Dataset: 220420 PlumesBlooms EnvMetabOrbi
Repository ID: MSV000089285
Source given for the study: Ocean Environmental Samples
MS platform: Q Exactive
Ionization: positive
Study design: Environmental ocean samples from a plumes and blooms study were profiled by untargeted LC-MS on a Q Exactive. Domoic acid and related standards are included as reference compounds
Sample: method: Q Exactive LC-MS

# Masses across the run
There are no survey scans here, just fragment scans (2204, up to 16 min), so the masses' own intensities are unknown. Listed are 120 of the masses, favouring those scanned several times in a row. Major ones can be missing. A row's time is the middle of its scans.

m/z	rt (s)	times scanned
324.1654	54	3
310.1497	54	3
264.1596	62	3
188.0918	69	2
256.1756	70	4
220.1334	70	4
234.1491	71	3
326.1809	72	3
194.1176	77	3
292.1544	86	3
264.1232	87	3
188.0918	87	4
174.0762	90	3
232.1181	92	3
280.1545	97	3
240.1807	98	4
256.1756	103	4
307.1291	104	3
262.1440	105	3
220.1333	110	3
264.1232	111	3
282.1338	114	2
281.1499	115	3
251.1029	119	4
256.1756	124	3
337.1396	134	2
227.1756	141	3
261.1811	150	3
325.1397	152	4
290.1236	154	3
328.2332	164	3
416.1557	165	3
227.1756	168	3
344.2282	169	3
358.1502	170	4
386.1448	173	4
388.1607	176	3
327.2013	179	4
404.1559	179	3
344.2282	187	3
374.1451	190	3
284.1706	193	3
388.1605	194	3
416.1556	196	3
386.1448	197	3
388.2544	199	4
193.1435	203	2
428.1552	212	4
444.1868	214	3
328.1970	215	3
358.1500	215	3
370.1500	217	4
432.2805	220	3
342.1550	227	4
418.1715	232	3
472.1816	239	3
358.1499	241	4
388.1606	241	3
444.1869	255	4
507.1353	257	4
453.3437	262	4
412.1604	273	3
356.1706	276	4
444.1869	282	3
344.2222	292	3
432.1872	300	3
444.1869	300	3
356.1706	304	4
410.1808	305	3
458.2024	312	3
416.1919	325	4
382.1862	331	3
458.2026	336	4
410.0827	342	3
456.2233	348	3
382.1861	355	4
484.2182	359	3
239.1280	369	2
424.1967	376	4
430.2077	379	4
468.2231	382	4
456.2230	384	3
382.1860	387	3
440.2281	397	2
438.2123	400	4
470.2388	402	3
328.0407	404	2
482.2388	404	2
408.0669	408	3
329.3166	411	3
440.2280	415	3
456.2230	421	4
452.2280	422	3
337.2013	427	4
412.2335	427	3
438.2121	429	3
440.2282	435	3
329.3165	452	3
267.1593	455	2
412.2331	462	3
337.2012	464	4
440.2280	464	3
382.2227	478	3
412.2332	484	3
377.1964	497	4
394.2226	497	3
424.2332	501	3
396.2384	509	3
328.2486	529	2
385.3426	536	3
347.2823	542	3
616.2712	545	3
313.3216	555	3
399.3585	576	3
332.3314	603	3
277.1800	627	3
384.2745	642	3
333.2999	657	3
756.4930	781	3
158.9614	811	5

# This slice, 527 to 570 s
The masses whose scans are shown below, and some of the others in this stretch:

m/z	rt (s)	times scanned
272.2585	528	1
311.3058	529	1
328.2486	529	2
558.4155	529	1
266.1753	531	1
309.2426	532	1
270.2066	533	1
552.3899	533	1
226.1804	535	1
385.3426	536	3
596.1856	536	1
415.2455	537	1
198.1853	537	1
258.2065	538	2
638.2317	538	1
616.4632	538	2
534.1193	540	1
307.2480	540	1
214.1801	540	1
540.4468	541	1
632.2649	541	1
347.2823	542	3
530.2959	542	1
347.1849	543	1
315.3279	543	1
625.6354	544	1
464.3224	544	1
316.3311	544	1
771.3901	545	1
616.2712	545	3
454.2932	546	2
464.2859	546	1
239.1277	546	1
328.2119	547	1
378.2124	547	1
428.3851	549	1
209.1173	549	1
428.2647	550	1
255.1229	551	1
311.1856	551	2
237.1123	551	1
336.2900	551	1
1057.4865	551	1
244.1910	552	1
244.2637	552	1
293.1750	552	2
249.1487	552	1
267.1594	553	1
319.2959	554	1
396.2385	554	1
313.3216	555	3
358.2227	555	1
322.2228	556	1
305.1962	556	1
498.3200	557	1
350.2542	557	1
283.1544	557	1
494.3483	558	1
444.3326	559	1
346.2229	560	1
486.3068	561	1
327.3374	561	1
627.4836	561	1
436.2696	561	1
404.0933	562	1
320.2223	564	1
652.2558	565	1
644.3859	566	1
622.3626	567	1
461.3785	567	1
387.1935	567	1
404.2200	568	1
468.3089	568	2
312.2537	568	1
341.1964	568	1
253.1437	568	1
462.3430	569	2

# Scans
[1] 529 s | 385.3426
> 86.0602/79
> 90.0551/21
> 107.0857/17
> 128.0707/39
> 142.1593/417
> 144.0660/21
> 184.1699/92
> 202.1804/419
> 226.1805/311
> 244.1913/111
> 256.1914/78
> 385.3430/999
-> Ion C22H45N2O3+, likely [M+H]+ of C22H44N2O3; structure open. (p = 0.93).
Assigned peaks: 86.0602 C4H8NO+; 90.0551 C3H8NO2+; 107.0857 C8H11+; 128.0707 C6H10NO2+; 142.1593 C9H20N+; 144.0660 C6H10NO3+; 184.1699 C11H22NO+; 202.1804 C11H24NO2+ (C11H21NO lost); 226.1805 C13H24NO2+ (C9H21NO lost); 244.1913 C13H26NO3+ (C9H19N lost); 256.1914 C14H26NO3+ (C8H19N lost); 385.3430 C22H45N2O3+ precursor

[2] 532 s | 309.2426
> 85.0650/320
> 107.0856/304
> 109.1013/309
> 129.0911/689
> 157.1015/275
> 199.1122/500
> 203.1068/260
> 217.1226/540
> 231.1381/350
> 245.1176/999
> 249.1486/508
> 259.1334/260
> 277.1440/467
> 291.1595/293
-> Ion C19H33O3+, likely [M+H]+ of C19H32O3; structure open. (p = 0.83).
Assigned peaks: 85.0650 C5H9O+; 107.0856 C8H11+; 109.1013 C8H13+; 129.0911 C7H13O2+ (C12H20O lost); 157.1015 C12H13+

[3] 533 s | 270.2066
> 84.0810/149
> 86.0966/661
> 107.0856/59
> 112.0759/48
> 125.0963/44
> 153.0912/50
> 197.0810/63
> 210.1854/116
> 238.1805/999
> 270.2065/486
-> The ion is C15H28NO3+. (p = 1.00). Likely class: Fatty Acyls.
Assigned peaks: 84.0810 C5H10N+ (C10H18O3 lost); 86.0966 C5H12N+ (C10H16O3 lost); 107.0856 C8H11+ (C7H17NO3 lost); 112.0759 C6H10NO+ (C9H18O2 lost); 125.0963 C8H13O+ (C7H15NO2 lost); 153.0912 C9H13O2+ (C6H15NO lost); 210.1854 C13H24NO+ (C2H4O2 lost); 238.1805 C14H24NO2+ (CH4O lost); 270.2065 C15H28NO3+ precursor

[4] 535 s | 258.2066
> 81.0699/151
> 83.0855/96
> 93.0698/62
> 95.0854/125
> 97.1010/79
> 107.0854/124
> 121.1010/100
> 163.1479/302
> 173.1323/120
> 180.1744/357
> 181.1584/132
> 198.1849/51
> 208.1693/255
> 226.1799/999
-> The ion is C14H28NO3+. (p = 1.00). Likely class: Fatty Acyls.
Assigned peaks: 81.0699 C6H9+ (C8H19NO3 lost); 83.0855 C6H11+ (C8H17NO3 lost); 93.0698 C7H9+; 95.0854 C7H11+ (C7H17NO3 lost); 97.1010 C7H13+ (C7H15NO3 lost); 107.0854 C8H11+; 121.1010 C9H13+; 163.1479 C12H19+; 173.1323 C13H17+; 180.1744 C12H22N+ (C2H6O3 lost); 181.1584 C12H21O+ (C2H7NO2 lost); 198.1849 C12H24NO+ (C2H4O2 lost); 208.1693 C13H22NO+; 226.1799 C13H24NO2+ (CH4O lost)

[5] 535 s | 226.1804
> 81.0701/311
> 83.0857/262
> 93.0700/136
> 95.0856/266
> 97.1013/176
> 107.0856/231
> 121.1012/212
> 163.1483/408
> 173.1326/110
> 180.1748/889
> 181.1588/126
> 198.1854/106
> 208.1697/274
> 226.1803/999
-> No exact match. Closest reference: Brassylic acid, O=C(O)CCCCCCCCCCCC(=O)O ([M+H-H2O]+ 227.1642), shifted by -0.9840 (+HN -O). Ion formula C13H24NO2+. Probably O replaced by NH (such as acid to amide); the site is not known. The link is tentative.
Assigned peaks: 81.0701 C6H9+ (C7H15NO2 lost); 83.0857 C6H11+ (C7H13NO2 lost); 93.0700 C7H9+ (C6H15NO2 lost); 95.0856 C7H11+ (C6H13NO2 lost); 97.1013 C7H13+ (C6H11NO2 lost); 107.0856 C8H11+ (C5H13NO2 lost); 121.1012 C9H13+ (C4H11NO2 lost); 163.1483 C12H19+ (CH5NO2 lost); 173.1326 C13H17+ (2 H2O + NH3 lost); 180.1748 C12H22N+ (CH2O2 lost); 181.1588 C12H21O+ (CH3NO lost); 208.1697 C13H22NO+ (H2O lost); 226.1803 C13H24NO2+ precursor

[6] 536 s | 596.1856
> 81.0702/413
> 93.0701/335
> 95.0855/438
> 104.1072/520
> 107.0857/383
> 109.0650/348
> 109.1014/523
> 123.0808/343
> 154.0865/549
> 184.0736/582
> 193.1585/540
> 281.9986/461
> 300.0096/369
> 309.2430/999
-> Low-mass fragments fit 154.0865 C8H12NO2+, 123.0808 C8H11O+, 109.1014 C8H13+, 109.0650 C7H9O+, 107.0857 C8H11+, 104.1072 C5H14NO+, 95.0855 C7H11+, 93.0701 C7H9+, 81.0702 C6H9+. Commonly read as 104.1072 (choline), though other structures fit.

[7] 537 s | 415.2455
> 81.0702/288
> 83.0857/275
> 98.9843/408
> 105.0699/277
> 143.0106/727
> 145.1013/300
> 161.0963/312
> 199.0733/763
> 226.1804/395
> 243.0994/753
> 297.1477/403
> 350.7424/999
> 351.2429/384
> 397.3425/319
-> Ion formula probably C18H40O8P+. (p = 0.80).
Assigned peaks: 81.0702 C6H9+; 83.0857 C6H11+; 98.9843 H4O4P+; 105.0699 C8H9+; 143.0106 C2H8O5P+; 145.1013 C11H13+; 161.0963 C11H13O+; 199.0733 C6H16O5P+; 243.0994 C8H20O6P+ (C10H20O2 lost)

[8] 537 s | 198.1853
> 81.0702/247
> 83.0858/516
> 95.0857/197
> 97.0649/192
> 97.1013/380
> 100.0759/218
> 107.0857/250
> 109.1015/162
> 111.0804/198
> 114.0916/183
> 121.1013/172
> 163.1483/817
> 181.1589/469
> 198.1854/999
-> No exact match. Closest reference: 3-hydroxylauric acid, CCCCCCCCCC(O)CC(=O)O ([M+H-H2O]+ 199.1693), shifted by -0.9840 (+HN -O). That gives C12H24NO+. Most simply O replaced by NH (such as acid to amide), position undetermined.
Assigned peaks: 81.0702 C6H9+ (C6H15NO lost); 83.0858 C6H11+ (C6H13NO lost); 95.0857 C7H11+ (C5H13NO lost); 97.0649 C6H9O+ (C6H15N lost); 97.1013 C7H13+ (C5H11NO lost); 100.0759 C5H10NO+ (C7H14 lost); 107.0857 C8H11+; 109.1015 C8H13+ (C4H11NO lost); 111.0804 C7H11O+ (C5H13N lost); 114.0916 C6H12NO+ (C6H12 lost); 121.1013 C9H13+; 163.1483 C12H19+ (H2O + NH3 lost); 181.1589 C12H21O+ (NH3 lost); 198.1854 C12H24NO+ precursor

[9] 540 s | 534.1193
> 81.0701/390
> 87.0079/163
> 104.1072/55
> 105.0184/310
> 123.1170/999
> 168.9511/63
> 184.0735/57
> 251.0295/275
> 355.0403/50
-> Low-mass fragments fit 123.1170 C9H15+, 105.0184 C3H5O4+, 104.1072 C5H14NO+, 87.0079 C3H3O3+, 81.0701 C6H9+.

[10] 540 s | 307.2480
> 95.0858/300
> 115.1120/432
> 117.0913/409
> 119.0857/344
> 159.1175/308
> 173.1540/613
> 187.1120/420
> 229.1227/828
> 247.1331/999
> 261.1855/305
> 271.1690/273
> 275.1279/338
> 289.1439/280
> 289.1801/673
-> Ion C16H35O5+, likely [M+H]+ of C16H34O5; structure open. Some main peaks are unassigned, so the spectrum may be mixed.

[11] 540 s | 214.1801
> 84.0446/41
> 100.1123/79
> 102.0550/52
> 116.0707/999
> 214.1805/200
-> Tentatively 1-heptan-2-ylpyrrolidine-2-carboxylic acid, CCCCCC(C)N1CCCC1C(=O)O (C12H23NO2, [M+H]+). (p = 0.53).
Assigned peaks: 84.0446 C4H6NO+ (C8H18O lost); 100.1123 C6H14N+ (C6H10O2 lost); 102.0550 C4H8NO2+ (C8H16 lost); 116.0707 C5H10NO2+ (C7H14 lost); 214.1805 C12H24NO2+ precursor
Chance of each structure for C12H23NO2 [M+H]+: 1-heptan-2-ylpyrrolidine-2-carboxylic acid, CCCCCC(C)N1CCCC1C(=O)O: 53%; not listed: 47%

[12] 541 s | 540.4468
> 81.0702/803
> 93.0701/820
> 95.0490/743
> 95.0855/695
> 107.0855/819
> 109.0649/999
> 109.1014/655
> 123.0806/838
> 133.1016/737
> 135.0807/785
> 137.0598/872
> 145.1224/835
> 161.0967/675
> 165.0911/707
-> Ion formula probably C28H62NO8+. The call may need more than this one scan. (p = 0.71).
Assigned peaks: 81.0702 C6H9+; 93.0701 C7H9+; 95.0490 C6H7O+; 95.0855 C7H11+; 107.0855 C8H11+; 109.0649 C7H9O+; 109.1014 C8H13+; 123.0806 C8H11O+; 133.1016 C10H13+; 135.0807 C9H11O+; 137.0598 C8H9O2+; 145.1224 C8H17O2+; 161.0967 C11H13O+; 165.0911 C10H13O2+
Chance of each structure for C28H58O8 [M+NH4]+: CCCCCCCCCCCCCCOCCOCCOCCOCCOCCOCCOCCO: 32%; not listed: 68%

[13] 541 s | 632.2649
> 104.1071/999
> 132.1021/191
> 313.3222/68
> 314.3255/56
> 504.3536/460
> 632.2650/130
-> Low-mass fragments fit 132.1021 C6H14NO2+, 104.1071 C5H14NO+. Commonly read as 104.1071 (choline), though other structures fit.

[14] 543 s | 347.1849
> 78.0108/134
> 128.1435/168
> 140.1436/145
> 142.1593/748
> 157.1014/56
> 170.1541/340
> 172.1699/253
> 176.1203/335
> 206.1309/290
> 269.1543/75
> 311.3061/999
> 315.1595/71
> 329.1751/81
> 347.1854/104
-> Ion C20H27O5+, likely [M+H]+ of C20H26O5; structure open. Some main peaks are unassigned, so the spectrum may be mixed.

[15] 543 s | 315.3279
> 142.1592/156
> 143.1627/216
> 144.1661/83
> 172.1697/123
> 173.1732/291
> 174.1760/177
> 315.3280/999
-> No confident match or formula.

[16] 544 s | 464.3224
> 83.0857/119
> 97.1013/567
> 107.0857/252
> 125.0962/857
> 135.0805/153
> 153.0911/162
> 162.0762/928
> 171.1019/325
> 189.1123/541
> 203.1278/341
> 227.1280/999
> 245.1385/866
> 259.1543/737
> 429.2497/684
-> Ion formula probably C23H46NO8+. (p = 0.52).
Assigned peaks: 83.0857 C6H11+; 97.1013 C7H13+; 107.0857 C8H11+; 125.0962 C8H13O+; 135.0805 C9H11O+; 153.0911 C9H13O2+; 162.0762 C6H12NO4+; 171.1019 C9H15O3+; 189.1123 C9H17O4+; 203.1278 C10H19O4+; 227.1280 C12H19O4+; 245.1385 C12H21O5+; 259.1543 C13H23O5+

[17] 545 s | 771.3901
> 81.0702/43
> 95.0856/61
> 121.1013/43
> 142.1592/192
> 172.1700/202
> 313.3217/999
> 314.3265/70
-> Low-mass fragments fit 172.1700 C10H22NO+, 142.1592 C9H20N+, 95.0856 C7H11+.

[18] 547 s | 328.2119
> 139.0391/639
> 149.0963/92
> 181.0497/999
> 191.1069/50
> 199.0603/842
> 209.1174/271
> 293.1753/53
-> Ion C17H30NO5+, likely [M+NH4]+ of C17H26O5; structure open. (p = 0.87).
Assigned peaks: 139.0391 C7H7O3+ (C10H23NO2 lost); 149.0963 C10H13O+ (C7H17NO4 lost); 199.0603 C9H11O5+ (C8H19N lost); 209.1174 C12H17O3+ (C5H13NO2 lost); 293.1753 C17H25O4+ (H2O + NH3 lost)

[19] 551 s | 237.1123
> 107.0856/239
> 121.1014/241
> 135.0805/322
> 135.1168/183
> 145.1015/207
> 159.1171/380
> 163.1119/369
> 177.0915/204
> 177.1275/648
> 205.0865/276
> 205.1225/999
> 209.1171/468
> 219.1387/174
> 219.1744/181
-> The ion is C13H17O4+. May be an in-source fragment. (p = 1.00).
Assigned peaks: 107.0856 C8H11+ (C5H6O4 lost); 121.1014 C9H13+ (C4H4O4 lost); 135.0805 C9H11O+ (C4H6O3 lost); 135.1168 C10H15+ (C3H2O4 lost); 145.1015 C11H13+ (C2H4O4 lost); 159.1171 C12H15+ (CH2O4 lost); 163.1119 C11H15O+ (C2H2O3 lost); 177.0915 C11H13O2+ (C2H4O2 lost); 205.0865 C12H13O3+ (CH4O lost); 209.1171 C12H17O3+ (CO lost)

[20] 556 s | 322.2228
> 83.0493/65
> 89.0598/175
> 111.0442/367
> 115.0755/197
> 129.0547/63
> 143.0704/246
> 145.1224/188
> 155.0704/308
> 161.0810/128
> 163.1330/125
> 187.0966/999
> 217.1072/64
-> The ion is C15H32NO6+. (p = 1.00).
Assigned peaks: 83.0493 C5H7O+; 89.0598 C4H9O2+; 111.0442 C6H7O2+; 115.0755 C6H11O2+; 129.0547 C6H9O3+; 143.0704 C7H11O3+; 145.1224 C8H17O2+ (C7H15NO4 lost); 155.0704 C8H11O3+; 161.0810 C7H13O4+ (C8H19NO2 lost); 163.1330 C8H19O3+ (C7H13NO3 lost)

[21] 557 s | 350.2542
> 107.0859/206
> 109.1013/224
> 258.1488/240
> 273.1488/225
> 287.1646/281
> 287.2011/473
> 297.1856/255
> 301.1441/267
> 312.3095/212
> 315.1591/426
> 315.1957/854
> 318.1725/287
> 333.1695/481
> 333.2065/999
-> Low-mass fragments fit 109.1013 C8H13+, 107.0859 C8H11+.

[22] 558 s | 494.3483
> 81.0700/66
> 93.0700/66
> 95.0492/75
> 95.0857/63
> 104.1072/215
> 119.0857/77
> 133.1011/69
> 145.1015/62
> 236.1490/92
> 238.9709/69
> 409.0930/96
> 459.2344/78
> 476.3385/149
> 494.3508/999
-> Ion formula probably C28H48NO6+. (p = 0.60).
Assigned peaks: 81.0700 C6H9+; 93.0700 C7H9+; 95.0492 C6H7O+; 95.0857 C7H11+; 104.1072 C5H14NO+; 119.0857 C9H11+; 133.1011 C10H13+; 145.1015 C11H13+; 236.1490 C10H22NO5+; 476.3385 C28H46NO5+ (H2O lost); 494.3508 C28H48NO6+ precursor
Chance of each structure for C28H44O6 [M+NH4]+: CCC(O)C(C)C1OC1CC(C)C=CC=C(C)C1OC(=O)C=CCCC(C)(O)C(O)C=CC1C: 10%; not listed: 90%

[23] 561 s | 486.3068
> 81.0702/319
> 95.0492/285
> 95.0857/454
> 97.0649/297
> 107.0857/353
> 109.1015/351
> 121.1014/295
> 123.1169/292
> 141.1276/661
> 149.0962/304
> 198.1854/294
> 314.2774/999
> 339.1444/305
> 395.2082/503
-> Ion formula probably C25H44NO8+. This scan alone may not settle the call. (p = 0.76).
Assigned peaks: 81.0702 C6H9+; 95.0492 C6H7O+; 95.0857 C7H11+; 97.0649 C6H9O+; 107.0857 C8H11+; 109.1015 C8H13+; 121.1014 C9H13+; 123.1169 C9H15+; 141.1276 C9H17O+; 149.0962 C10H13O+; 198.1854 C12H24NO+

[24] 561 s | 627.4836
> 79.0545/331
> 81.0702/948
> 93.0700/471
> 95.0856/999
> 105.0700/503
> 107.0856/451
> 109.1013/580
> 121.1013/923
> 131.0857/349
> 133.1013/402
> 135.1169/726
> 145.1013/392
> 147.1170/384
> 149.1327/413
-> Ion C36H67O8+, likely [M+H]+ of C36H66O8; structure open. (p = 0.84).
Assigned peaks: 79.0545 C6H7+; 81.0702 C6H9+; 93.0700 C7H9+; 95.0856 C7H11+; 105.0700 C8H9+; 107.0856 C8H11+; 109.1013 C8H13+; 121.1013 C9H13+; 131.0857 C10H11+; 133.1013 C10H13+; 135.1169 C10H15+; 145.1013 C11H13+; 147.1170 C11H15+; 149.1327 C11H17+

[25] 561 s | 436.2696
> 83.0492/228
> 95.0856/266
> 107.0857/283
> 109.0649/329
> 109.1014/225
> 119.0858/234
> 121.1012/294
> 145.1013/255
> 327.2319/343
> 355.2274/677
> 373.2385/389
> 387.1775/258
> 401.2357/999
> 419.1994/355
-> Ion C24H38NO6+, likely [M+NH4]+ of C24H34O6; structure open. (p = 0.97).
Assigned peaks: 83.0492 C5H7O+; 95.0856 C7H11+; 107.0857 C8H11+; 109.0649 C7H9O+; 109.1014 C8H13+; 119.0858 C9H11+; 121.1012 C9H13+; 145.1013 C11H13+; 327.2319 C22H31O2+ (C2H7NO4 lost); 355.2274 C23H31O3+; 373.2385 C23H33O4+ (CH5NO2 lost)
Chance of each structure for C24H34O6 [M+NH4]+: CC(C)C1=CC23CCC4C(C)(C(=O)O)CCCC4(C)C2CC1C(C(=O)O)C3C(=O)O: 15%; CC(C)C1=CC23CCC4C(C)(C(=O)O)CCCC4(C)C2CC1C(OC=O)C3C(=O)O: 4%; not listed: 81%

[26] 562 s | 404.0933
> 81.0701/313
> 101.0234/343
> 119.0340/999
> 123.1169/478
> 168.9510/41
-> Low-mass fragments fit 123.1169 C9H15+, 119.0340 C4H7O4+, 101.0234 C4H5O3+, 81.0701 C6H9+. Ranked ion formulas (unconfirmed): C10H24NNaO12P+, score 0.19.

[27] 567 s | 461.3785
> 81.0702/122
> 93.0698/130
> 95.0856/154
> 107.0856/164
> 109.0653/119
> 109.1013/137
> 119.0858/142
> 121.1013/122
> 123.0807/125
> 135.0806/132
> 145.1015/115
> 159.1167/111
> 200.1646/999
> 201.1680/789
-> Low-mass fragments fit 159.1167 C12H15+, 145.1015 C11H13+, 135.0806 C9H11O+, 123.0807 C8H11O+, 121.1013 C9H13+, 119.0858 C9H11+, 109.1013 C8H13+, 109.0653 C7H9O+, 107.0856 C8H11+, 95.0856 C7H11+, 93.0698 C7H9+, 81.0702 C6H9+.

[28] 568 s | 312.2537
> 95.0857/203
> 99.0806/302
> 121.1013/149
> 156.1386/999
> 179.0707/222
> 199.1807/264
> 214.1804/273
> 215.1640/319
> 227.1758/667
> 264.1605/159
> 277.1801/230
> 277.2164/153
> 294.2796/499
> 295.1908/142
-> The ion is C18H34NO3+. (p = 0.99).
Assigned peaks: 95.0857 C7H11+; 99.0806 C6H11O+; 121.1013 C9H13+ (C9H21NO3 lost); 156.1386 C9H18NO+ (C9H16O2 lost); 214.1804 C12H24NO2+ (C6H10O lost); 215.1640 C12H23O3+ (C6H11N lost); 277.2164 C18H29O2+ (H2O + NH3 lost)

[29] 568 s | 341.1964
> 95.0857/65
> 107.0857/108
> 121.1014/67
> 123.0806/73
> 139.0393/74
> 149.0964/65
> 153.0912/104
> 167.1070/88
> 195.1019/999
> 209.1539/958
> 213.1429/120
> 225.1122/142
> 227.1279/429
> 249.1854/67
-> Ion C18H29O6+, likely [M+H]+ of C18H28O6; structure open. (p = 0.90).
Assigned peaks: 95.0857 C7H11+; 107.0857 C8H11+; 121.1014 C9H13+; 123.0806 C8H11O+; 139.0393 C7H7O3+; 149.0964 C10H13O+ (C8H16O5 lost); 153.0912 C9H13O2+ (C9H16O4 lost); 167.1070 C10H15O2+ (C8H14O4 lost); 195.1019 C11H15O3+ (C7H14O3 lost); 209.1539 C13H21O2+ (C5H8O4 lost); 225.1122 C12H17O4+ (C6H12O2 lost); 227.1279 C12H19O4+ (C6H10O2 lost); 249.1854 C16H25O2+ (C2H4O4 lost)

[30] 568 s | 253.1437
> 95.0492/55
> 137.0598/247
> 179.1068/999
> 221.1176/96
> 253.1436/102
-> Ion C14H21O4+, likely [M+H]+ of C14H20O4; structure open. (p = 0.90).
Assigned peaks: 95.0492 C6H7O+ (C8H14O3 lost); 137.0598 C8H9O2+ (C6H12O2 lost); 179.1068 C11H15O2+ (C3H6O2 lost); 221.1176 C13H17O3+ (CH4O lost); 253.1436 C14H21O4+ precursor

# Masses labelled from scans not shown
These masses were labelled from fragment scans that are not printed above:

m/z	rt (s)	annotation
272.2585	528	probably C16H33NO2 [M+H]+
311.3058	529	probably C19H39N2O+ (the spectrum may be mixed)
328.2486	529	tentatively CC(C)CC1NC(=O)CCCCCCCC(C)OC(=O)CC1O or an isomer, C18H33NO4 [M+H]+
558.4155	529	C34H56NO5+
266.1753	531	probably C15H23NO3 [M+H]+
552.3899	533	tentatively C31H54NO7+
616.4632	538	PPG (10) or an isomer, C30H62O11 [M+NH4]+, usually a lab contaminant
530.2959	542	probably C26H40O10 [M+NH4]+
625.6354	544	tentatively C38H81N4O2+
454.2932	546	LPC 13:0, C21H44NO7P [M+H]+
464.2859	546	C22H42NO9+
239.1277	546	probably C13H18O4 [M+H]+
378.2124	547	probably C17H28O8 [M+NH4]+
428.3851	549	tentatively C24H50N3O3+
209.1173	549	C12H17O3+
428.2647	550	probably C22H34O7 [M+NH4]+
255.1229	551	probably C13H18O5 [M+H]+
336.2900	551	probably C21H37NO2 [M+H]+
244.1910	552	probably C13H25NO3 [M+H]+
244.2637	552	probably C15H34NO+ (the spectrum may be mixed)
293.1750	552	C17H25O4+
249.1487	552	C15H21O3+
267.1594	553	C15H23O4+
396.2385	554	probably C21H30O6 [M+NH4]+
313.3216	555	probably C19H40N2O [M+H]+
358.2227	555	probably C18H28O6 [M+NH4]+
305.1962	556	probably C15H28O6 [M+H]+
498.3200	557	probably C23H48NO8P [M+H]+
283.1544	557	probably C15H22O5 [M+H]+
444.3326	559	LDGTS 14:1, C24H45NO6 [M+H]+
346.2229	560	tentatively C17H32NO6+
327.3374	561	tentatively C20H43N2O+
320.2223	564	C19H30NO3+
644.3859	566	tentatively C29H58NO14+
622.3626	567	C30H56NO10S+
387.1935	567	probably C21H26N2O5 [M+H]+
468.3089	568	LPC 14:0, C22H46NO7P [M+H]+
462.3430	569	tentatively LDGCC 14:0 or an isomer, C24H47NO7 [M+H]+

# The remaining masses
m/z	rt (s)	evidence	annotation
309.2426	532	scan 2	probably C19H32O3 [M+H]+
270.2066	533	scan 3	C15H28NO3+
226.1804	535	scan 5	C13H24NO2+
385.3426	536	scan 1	probably C22H44N2O3 [M+H]+
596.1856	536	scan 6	unassigned
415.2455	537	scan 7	tentatively C18H40O8P+
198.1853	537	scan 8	C12H24NO+
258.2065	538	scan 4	C14H28NO3+
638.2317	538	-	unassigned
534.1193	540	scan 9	unassigned
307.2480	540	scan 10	probably C16H34O5 [M+H]+ (the spectrum may be mixed)
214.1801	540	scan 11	tentatively 1-heptan-2-ylpyrrolidine-2-carboxylic acid, C12H23NO2 [M+H]+
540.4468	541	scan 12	tentatively C28H62NO8+
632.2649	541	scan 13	unassigned
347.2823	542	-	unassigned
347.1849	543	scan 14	probably C20H26O5 [M+H]+ (the spectrum may be mixed)
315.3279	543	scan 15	unassigned
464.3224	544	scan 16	tentatively C23H46NO8+
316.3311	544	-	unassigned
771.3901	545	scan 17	unassigned
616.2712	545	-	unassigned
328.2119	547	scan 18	probably C17H26O5 [M+NH4]+
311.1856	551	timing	probably [M+H]+ of the molecule that gives 328.2119 (C17H26O5)
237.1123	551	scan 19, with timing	probably [M+H-H2O]+ of the molecule that gives 255.1229 (C13H18O5)
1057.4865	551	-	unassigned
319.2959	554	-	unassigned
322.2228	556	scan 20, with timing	probably [M+NH4]+ of the molecule that gives 305.1962 (C15H28O6)
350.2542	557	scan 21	unassigned
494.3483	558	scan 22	tentatively C28H48NO6+
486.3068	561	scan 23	tentatively C25H44NO8+
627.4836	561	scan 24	probably C36H66O8 [M+H]+
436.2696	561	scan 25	probably C24H34O6 [M+NH4]+
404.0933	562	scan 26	unassigned
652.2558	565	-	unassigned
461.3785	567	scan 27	unassigned
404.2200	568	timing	probably [M+NH4]+ of the molecule that gives 387.1935 (C21H26N2O5)
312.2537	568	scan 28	C18H34NO3+
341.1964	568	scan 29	probably C18H28O6 [M+H]+
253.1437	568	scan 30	probably C14H20O4 [M+H]+

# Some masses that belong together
- At 547 s, 2 masses probably come from one molecule, C17H26O5: 328.2119 [M+NH4]+ and 311.1856 [M+H]+.
- At 551 s, 2 masses probably come from one molecule, C13H18O5: 255.1229 [M+H]+ and 237.1123 [M+H-H2O]+.
- At 556 s, 2 masses probably come from one molecule, C15H28O6: 305.1962 [M+H]+ and 322.2228 [M+NH4]+.
- At 567 s, 2 masses probably come from one molecule, C21H26N2O5: 387.1935 [M+H]+ and 404.2200 [M+NH4]+.